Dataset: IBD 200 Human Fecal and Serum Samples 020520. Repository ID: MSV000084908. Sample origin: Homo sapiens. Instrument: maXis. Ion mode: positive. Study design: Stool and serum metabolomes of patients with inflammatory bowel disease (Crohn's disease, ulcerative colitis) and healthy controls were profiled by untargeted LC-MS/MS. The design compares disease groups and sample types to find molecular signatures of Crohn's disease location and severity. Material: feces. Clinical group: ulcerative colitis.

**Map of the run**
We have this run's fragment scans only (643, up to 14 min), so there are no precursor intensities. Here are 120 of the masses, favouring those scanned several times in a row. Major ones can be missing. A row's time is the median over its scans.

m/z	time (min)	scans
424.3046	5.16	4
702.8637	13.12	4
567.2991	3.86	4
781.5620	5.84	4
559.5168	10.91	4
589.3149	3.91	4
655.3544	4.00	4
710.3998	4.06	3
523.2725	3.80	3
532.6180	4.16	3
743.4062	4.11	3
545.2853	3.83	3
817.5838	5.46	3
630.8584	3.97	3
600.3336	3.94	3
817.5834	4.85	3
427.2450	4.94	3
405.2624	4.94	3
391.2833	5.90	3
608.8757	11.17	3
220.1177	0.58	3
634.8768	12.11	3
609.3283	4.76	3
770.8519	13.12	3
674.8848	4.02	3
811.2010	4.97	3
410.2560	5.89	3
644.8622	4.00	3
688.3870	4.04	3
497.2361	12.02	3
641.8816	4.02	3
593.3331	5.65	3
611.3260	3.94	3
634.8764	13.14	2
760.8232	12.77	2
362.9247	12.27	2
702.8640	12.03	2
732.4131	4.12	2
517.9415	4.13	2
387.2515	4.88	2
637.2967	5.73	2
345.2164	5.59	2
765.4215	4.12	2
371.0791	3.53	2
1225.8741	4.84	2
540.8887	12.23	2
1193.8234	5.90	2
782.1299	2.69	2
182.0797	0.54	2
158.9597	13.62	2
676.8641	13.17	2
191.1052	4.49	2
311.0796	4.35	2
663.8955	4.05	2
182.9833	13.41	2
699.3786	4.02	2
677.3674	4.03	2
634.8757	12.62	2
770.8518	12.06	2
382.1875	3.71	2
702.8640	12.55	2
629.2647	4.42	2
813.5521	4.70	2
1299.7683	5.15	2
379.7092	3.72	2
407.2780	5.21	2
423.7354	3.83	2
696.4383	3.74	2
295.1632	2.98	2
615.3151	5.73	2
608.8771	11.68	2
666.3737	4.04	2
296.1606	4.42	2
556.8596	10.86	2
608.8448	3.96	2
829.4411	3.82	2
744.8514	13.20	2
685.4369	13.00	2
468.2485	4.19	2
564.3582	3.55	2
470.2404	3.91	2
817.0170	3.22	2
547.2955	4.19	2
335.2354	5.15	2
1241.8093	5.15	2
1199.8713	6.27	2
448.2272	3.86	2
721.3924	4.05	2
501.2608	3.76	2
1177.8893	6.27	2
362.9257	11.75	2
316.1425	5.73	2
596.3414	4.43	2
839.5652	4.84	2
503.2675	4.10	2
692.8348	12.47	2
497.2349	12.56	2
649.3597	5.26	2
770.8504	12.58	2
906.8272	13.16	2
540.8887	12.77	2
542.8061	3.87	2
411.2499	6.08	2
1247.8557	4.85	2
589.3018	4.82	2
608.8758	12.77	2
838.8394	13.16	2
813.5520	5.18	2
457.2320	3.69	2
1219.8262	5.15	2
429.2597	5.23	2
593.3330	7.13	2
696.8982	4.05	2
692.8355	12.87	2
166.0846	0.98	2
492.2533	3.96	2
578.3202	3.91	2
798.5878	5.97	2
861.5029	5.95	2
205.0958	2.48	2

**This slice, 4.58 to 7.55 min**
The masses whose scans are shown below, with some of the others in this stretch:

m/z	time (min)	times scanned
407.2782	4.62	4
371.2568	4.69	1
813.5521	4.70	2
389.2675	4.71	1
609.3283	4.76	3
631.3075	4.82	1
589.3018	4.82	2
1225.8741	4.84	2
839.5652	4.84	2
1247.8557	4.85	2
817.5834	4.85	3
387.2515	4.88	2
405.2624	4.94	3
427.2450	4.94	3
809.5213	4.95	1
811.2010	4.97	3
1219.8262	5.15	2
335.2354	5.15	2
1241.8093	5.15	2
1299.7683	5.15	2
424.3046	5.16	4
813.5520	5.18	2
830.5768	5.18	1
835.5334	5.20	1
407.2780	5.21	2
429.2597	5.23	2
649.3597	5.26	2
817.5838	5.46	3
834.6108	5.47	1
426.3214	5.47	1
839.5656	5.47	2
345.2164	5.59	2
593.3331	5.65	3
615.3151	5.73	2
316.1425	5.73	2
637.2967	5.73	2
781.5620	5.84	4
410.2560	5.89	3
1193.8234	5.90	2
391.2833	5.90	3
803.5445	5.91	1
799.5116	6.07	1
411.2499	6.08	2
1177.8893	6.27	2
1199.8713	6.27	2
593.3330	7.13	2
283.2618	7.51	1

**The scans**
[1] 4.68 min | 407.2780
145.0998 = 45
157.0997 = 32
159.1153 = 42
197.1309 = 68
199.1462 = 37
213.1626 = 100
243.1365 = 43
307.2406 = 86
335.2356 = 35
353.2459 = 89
Level 2: 3-alpha-7-beta-12-keto | C24H38O5 | [M+H]+ | CC(CCC(=O)O)C1CCC2C3C(O)CC4CC(O)CCC4(C)C3CC(=O)C12C Stereochemistry is not determined. Class: Lipids and lipid-like molecules / Steroids and steroid derivatives.
Assigned peaks: m/z 145.0998 C11H13+ | m/z 157.0997 C12H13+ | m/z 159.1153 C12H15+ | m/z 197.1309 C15H17+ | m/z 199.1462 C15H19+ | m/z 213.1626 C16H21+ (C8H18O5 lost) | m/z 307.2406 C23H31+ | m/z 335.2356 C24H31O+

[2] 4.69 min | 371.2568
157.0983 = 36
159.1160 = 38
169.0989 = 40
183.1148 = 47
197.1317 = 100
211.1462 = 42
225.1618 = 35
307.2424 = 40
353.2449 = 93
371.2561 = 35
Elutes with scan 1, and together they fit one molecule, C24H38O5, as [M+H]+ there and [M+H-2H2O]+ here. So this ion is probably C24H35O3+.
Assigned peaks: m/z 157.0983 C12H13+ | m/z 159.1160 C12H15+ | m/z 169.0989 C13H13+ | m/z 183.1148 C14H15+ (C10H20O3 lost) | m/z 197.1317 C15H17+ (C9H18O3 lost) | m/z 211.1462 C16H19+ (C8H16O3 lost) | m/z 225.1618 C17H21+ (C7H14O3 lost) | m/z 353.2449 C24H33O2+ (H2O lost) | m/z 371.2561 precursor

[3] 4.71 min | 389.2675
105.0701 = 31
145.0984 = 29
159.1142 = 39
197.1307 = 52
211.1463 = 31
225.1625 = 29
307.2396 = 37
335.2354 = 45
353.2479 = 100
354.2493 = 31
Ion formula C24H37O4+; adduct and structure open. (p = 1.00). Likely class: Steroids and steroid derivatives.
Assigned peaks: m/z 105.0701 C8H9+ | m/z 145.0984 C11H13+ | m/z 159.1142 C12H15+ | m/z 197.1307 C15H17+ (C9H20O4 lost) | m/z 211.1463 C16H19+ (C8H18O4 lost) | m/z 225.1625 C17H21+ (C7H16O4 lost) | m/z 307.2396 C23H31+ | m/z 335.2354 C24H31O+ (3 H2O lost) | m/z 353.2479 C24H33O2+ (2 H2O lost)

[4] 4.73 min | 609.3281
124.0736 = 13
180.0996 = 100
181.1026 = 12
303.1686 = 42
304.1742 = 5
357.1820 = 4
Likely formula C33H44N4O7 ([M+H]+, ion C33H45N4O7+). (p = 0.85). Likely class: Tetrapyrroles and derivatives.
Assigned peaks: m/z 124.0736 C7H10NO+ | m/z 180.0996 C10H14NO2+ | m/z 357.1820 C25H25O2+

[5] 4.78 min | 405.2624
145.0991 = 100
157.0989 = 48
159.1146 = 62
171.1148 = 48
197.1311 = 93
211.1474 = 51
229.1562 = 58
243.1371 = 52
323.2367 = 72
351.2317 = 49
Likely formula C24H36O5 ([M+H]+, ion C24H37O5+). (p = 0.74). Likely class: Steroids and steroid derivatives.
Assigned peaks: m/z 145.0991 C11H13+ | m/z 157.0989 C12H13+ | m/z 159.1146 C12H15+ | m/z 171.1148 C13H15+ | m/z 197.1311 C15H17+ | m/z 211.1474 C16H19+ (C8H18O5 lost) | m/z 229.1562 C16H21O+ (C8H16O4 lost) | m/z 243.1371 C16H19O2+ (C8H18O3 lost) | m/z 323.2367 C23H31O+ | m/z 351.2317 C24H31O2+ (3 H2O lost)
Structure candidates for C24H36O5 [M+H]+, most likely first: 7beta-hydroxy-3,12-dioxo-5beta-cholan-24-oate, CC(CCC(=O)O)C1CCC2C3C(O)CC4CC(=O)CCC4(C)C3CC(=O)C12C 0.19 | CC(CCC(=O)O)C1CC(=O)C2=C3CCC4CC(O)CCC4(C)C3CC(O)C21C 0.05 | other 0.76

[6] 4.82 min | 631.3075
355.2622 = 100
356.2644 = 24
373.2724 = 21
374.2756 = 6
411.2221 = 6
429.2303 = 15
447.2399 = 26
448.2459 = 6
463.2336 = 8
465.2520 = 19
Appears at about the same time as scan 4, and the two masses fit one molecule, C33H44N4O7, as [M+H]+ there and [M+Na]+ here. The ion is then C33H44N4NaO7+.

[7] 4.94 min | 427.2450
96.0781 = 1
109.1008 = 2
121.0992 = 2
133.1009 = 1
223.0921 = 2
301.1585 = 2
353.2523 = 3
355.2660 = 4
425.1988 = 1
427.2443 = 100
Elutes with scan 5, and the two masses fit one molecule, C24H36O5, as [M+H]+ there and [M+Na]+ here. The ion is then C24H36NaO5+.

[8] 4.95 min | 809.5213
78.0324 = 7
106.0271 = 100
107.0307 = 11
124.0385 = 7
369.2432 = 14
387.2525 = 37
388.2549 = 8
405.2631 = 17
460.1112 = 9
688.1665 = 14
Best ion formula, uncertain: C48H73O10+. This ion alone may not settle the call.

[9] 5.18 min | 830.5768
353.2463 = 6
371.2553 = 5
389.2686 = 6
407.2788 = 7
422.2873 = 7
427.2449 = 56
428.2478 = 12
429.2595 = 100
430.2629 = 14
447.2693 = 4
[2M+NH4]+ of C24H38O5; probably 7-Ketodeoxycholic acid, CC(CCC(=O)O)C1CCC2C3C(=O)CC4CC(O)CCC4(C)C3CC(O)C12C or a near isomer. (p = 0.79). Likely class: Steroids and steroid derivatives. This ion alone may not settle the call.
Assigned peaks: m/z 371.2553 C24H35O3+ | m/z 422.2873 C24H40NO5+ | m/z 429.2595 C26H37O5+ | m/z 447.2693 C26H39O6+

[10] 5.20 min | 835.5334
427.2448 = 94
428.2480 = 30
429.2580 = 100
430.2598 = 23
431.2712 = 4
Comes out with scan 9, and the two masses fit one molecule, C24H38O5, as [2M+NH4]+ there and [2M+Na]+ here. That would make the ion C48H76NaO10+.

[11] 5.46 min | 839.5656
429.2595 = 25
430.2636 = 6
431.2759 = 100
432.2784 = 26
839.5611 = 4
Ion formula C48H80NaO10+; adduct and structure open. (p = 1.00) Likely class: Steroids and steroid derivatives.

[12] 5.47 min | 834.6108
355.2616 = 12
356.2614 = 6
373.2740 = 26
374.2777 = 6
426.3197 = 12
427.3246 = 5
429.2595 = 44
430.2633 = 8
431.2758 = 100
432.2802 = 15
Ion formula C48H84NO10+; adduct and structure open. This ion alone may not settle the call. (p = 0.94).
Assigned peaks: m/z 355.2616 C24H35O2+ | m/z 426.3197 C24H44NO5+ | m/z 429.2595 C26H37O5+ | m/z 431.2758 C26H39O5+

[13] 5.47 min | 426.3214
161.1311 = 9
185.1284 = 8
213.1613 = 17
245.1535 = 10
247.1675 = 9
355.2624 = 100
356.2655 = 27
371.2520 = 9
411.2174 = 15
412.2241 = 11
Level 3: C24H40O5 | [M+NH4]+ | cholic acid or isomer | CC(CCC(=O)O)C1CCC2C3C(O)CC4CC(O)CCC4(C)C3CC(O)C12C. Belongs to Lipids and lipid-like molecules > Steroids and steroid derivatives.
Assigned peaks: m/z 161.1311 C12H17+ | m/z 185.1284 C14H17+ | m/z 213.1613 C16H21+ | m/z 355.2624 C24H35O2+

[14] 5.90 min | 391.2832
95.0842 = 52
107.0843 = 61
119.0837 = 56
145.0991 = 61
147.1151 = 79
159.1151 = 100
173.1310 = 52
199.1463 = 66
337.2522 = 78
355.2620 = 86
Ion formula C24H39O4+; adduct and structure open. (p = 1.00). Likely class: Steroids and steroid derivatives. Possibly formed in the source.
Assigned peaks: m/z 95.0842 C7H11+ | m/z 107.0843 C8H11+ | m/z 119.0837 C9H11+ | m/z 145.0991 C11H13+ | m/z 147.1151 C11H15+ | m/z 159.1151 C12H15+ | m/z 173.1310 C13H17+ | m/z 199.1463 C15H19+ (C9H20O4 lost) | m/z 337.2522 C24H33O+ (3 H2O lost) | m/z 355.2620 C24H35O2+ (2 H2O lost)

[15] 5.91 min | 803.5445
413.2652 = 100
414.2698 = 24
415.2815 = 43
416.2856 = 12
Ion formula C48H76NaO8+; adduct and structure open. (p = 1.00) Likely class: Steroids and steroid derivatives.

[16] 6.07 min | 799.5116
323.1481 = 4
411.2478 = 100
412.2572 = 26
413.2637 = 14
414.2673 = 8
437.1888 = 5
Ion formula C48H72NaO8+; adduct and structure open. (p = 0.99). Likely class: Steroids and steroid derivatives.
Assigned peaks: m/z 323.1481 C17H23O6+

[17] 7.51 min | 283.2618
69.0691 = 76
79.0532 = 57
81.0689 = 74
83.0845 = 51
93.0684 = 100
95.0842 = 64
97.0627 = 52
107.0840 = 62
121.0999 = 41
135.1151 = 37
Ion formula C18H35O2+; adduct and structure open. (p = 1.00).
Assigned peaks: m/z 69.0691 C5H9+ | m/z 79.0532 C6H7+ | m/z 81.0689 C6H9+ | m/z 83.0845 C6H11+ | m/z 93.0684 C7H9+ | m/z 95.0842 C7H11+ (C11H24O2 lost) | m/z 97.0627 C6H9O+ (C12H26O lost) | m/z 107.0840 C8H11+ | m/z 121.0999 C9H13+ | m/z 135.1151 C10H15+

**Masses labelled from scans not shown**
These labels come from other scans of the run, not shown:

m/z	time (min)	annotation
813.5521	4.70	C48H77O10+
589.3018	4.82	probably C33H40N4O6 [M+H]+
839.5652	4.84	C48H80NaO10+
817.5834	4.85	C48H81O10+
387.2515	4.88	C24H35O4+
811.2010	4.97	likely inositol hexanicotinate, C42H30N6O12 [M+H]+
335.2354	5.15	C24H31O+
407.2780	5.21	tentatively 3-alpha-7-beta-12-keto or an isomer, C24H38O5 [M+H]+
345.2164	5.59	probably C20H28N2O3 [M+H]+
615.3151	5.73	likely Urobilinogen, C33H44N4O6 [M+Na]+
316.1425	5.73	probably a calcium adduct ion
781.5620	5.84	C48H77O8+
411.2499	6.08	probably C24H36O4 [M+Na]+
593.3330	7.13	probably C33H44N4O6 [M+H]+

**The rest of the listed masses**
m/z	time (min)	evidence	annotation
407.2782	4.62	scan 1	putatively 3-alpha-7-beta-12-keto, C24H38O5 [M+H]+
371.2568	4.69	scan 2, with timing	probably [M+H-2H2O]+ of the molecule that gives 407.2782 (putatively 3-alpha-7-beta-12-keto)
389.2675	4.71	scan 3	C24H37O4+
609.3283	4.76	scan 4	probably C33H44N4O7 [M+H]+
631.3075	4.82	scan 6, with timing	probably [M+Na]+ of the molecule that gives 609.3283 (C33H44N4O7)
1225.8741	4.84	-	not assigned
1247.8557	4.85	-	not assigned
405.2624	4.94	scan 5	probably C24H36O5 [M+H]+
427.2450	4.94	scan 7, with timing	probably [M+Na]+ of the molecule that gives 405.2624 (C24H36O5)
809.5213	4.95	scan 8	tentatively C48H73O10+
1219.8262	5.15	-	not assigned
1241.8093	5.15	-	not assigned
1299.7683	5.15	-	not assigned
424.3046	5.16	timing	probably [M+NH4]+ of the molecule that gives 407.2780 (tentatively 3-alpha-7-beta-12-keto or an isomer)
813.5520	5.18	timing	probably [2M+H]+ of the molecule that gives 830.5768 (likely 7-Ketodeoxycholic acid or an isomer)
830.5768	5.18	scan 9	likely 7-Ketodeoxycholic acid or an isomer, C24H38O5 [2M+NH4]+
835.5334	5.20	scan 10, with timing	probably [2M+Na]+ of the molecule that gives 830.5768 (likely 7-Ketodeoxycholic acid or an isomer)
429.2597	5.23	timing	probably [M+Na]+ of the molecule that gives 830.5768 (likely 7-Ketodeoxycholic acid or an isomer)
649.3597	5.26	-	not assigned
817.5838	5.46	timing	probably [2M+H]+ of the molecule that gives 426.3214 (tentatively cholic acid or an isomer)
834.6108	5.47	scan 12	probably C48H84NO10+
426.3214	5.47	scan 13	tentatively cholic acid or an isomer, C24H40O5 [M+NH4]+
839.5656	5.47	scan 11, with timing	probably [2M+Na]+ of the molecule that gives 426.3214 (tentatively cholic acid or an isomer)
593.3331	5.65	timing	probably [M+H]+ of the molecule that gives 615.3151 (likely Urobilinogen)
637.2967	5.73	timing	probably [M+2Na-H]+ of the molecule that gives 615.3151 (likely Urobilinogen)
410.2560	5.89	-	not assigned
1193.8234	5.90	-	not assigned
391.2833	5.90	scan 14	C24H39O4+
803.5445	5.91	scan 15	C48H76NaO8+
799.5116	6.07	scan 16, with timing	probably [2M+Na]+ of the molecule that gives 411.2499 (C24H36O4)
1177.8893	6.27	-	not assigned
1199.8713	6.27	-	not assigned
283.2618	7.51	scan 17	C18H35O2+

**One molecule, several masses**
- At 4.62 min, 2 masses probably come from one molecule, putatively 3-alpha-7-beta-12-keto (C24H38O5): 407.2782 [M+H]+ and 371.2568 [M+H-2H2O]+.
- At 4.76 min, 2 masses probably come from one molecule, C33H44N4O7: 609.3283 [M+H]+ and 631.3075 [M+Na]+.
- At 4.94 min, 2 masses probably come from one molecule, C24H36O5: 405.2624 [M+H]+ and 427.2450 [M+Na]+.
- At 5.18 min, 4 masses probably come from one molecule, likely 7-Ketodeoxycholic acid or an isomer (C24H38O5): 830.5768 [2M+NH4]+, 429.2597 [M+Na]+, 813.5520 [2M+H]+ and 835.5334 [2M+Na]+.
- At 5.21 min, 2 masses probably come from one molecule, tentatively 3-alpha-7-beta-12-keto or an isomer (C24H38O5): 407.2780 [M+H]+ and 424.3046 [M+NH4]+.
- At 5.47 min, 3 masses probably come from one molecule, tentatively cholic acid or an isomer (C24H40O5): 426.3214 [M+NH4]+, 817.5838 [2M+H]+ and 839.5656 [2M+Na]+.
- At 5.73 min, 3 masses probably come from one molecule, likely Urobilinogen (C33H44N4O6): 615.3151 [M+Na]+, 593.3331 [M+H]+ and 637.2967 [M+2Na-H]+.
- At 6.08 min, 2 masses probably come from one molecule, C24H36O4: 411.2499 [M+Na]+ and 799.5116 [2M+Na]+.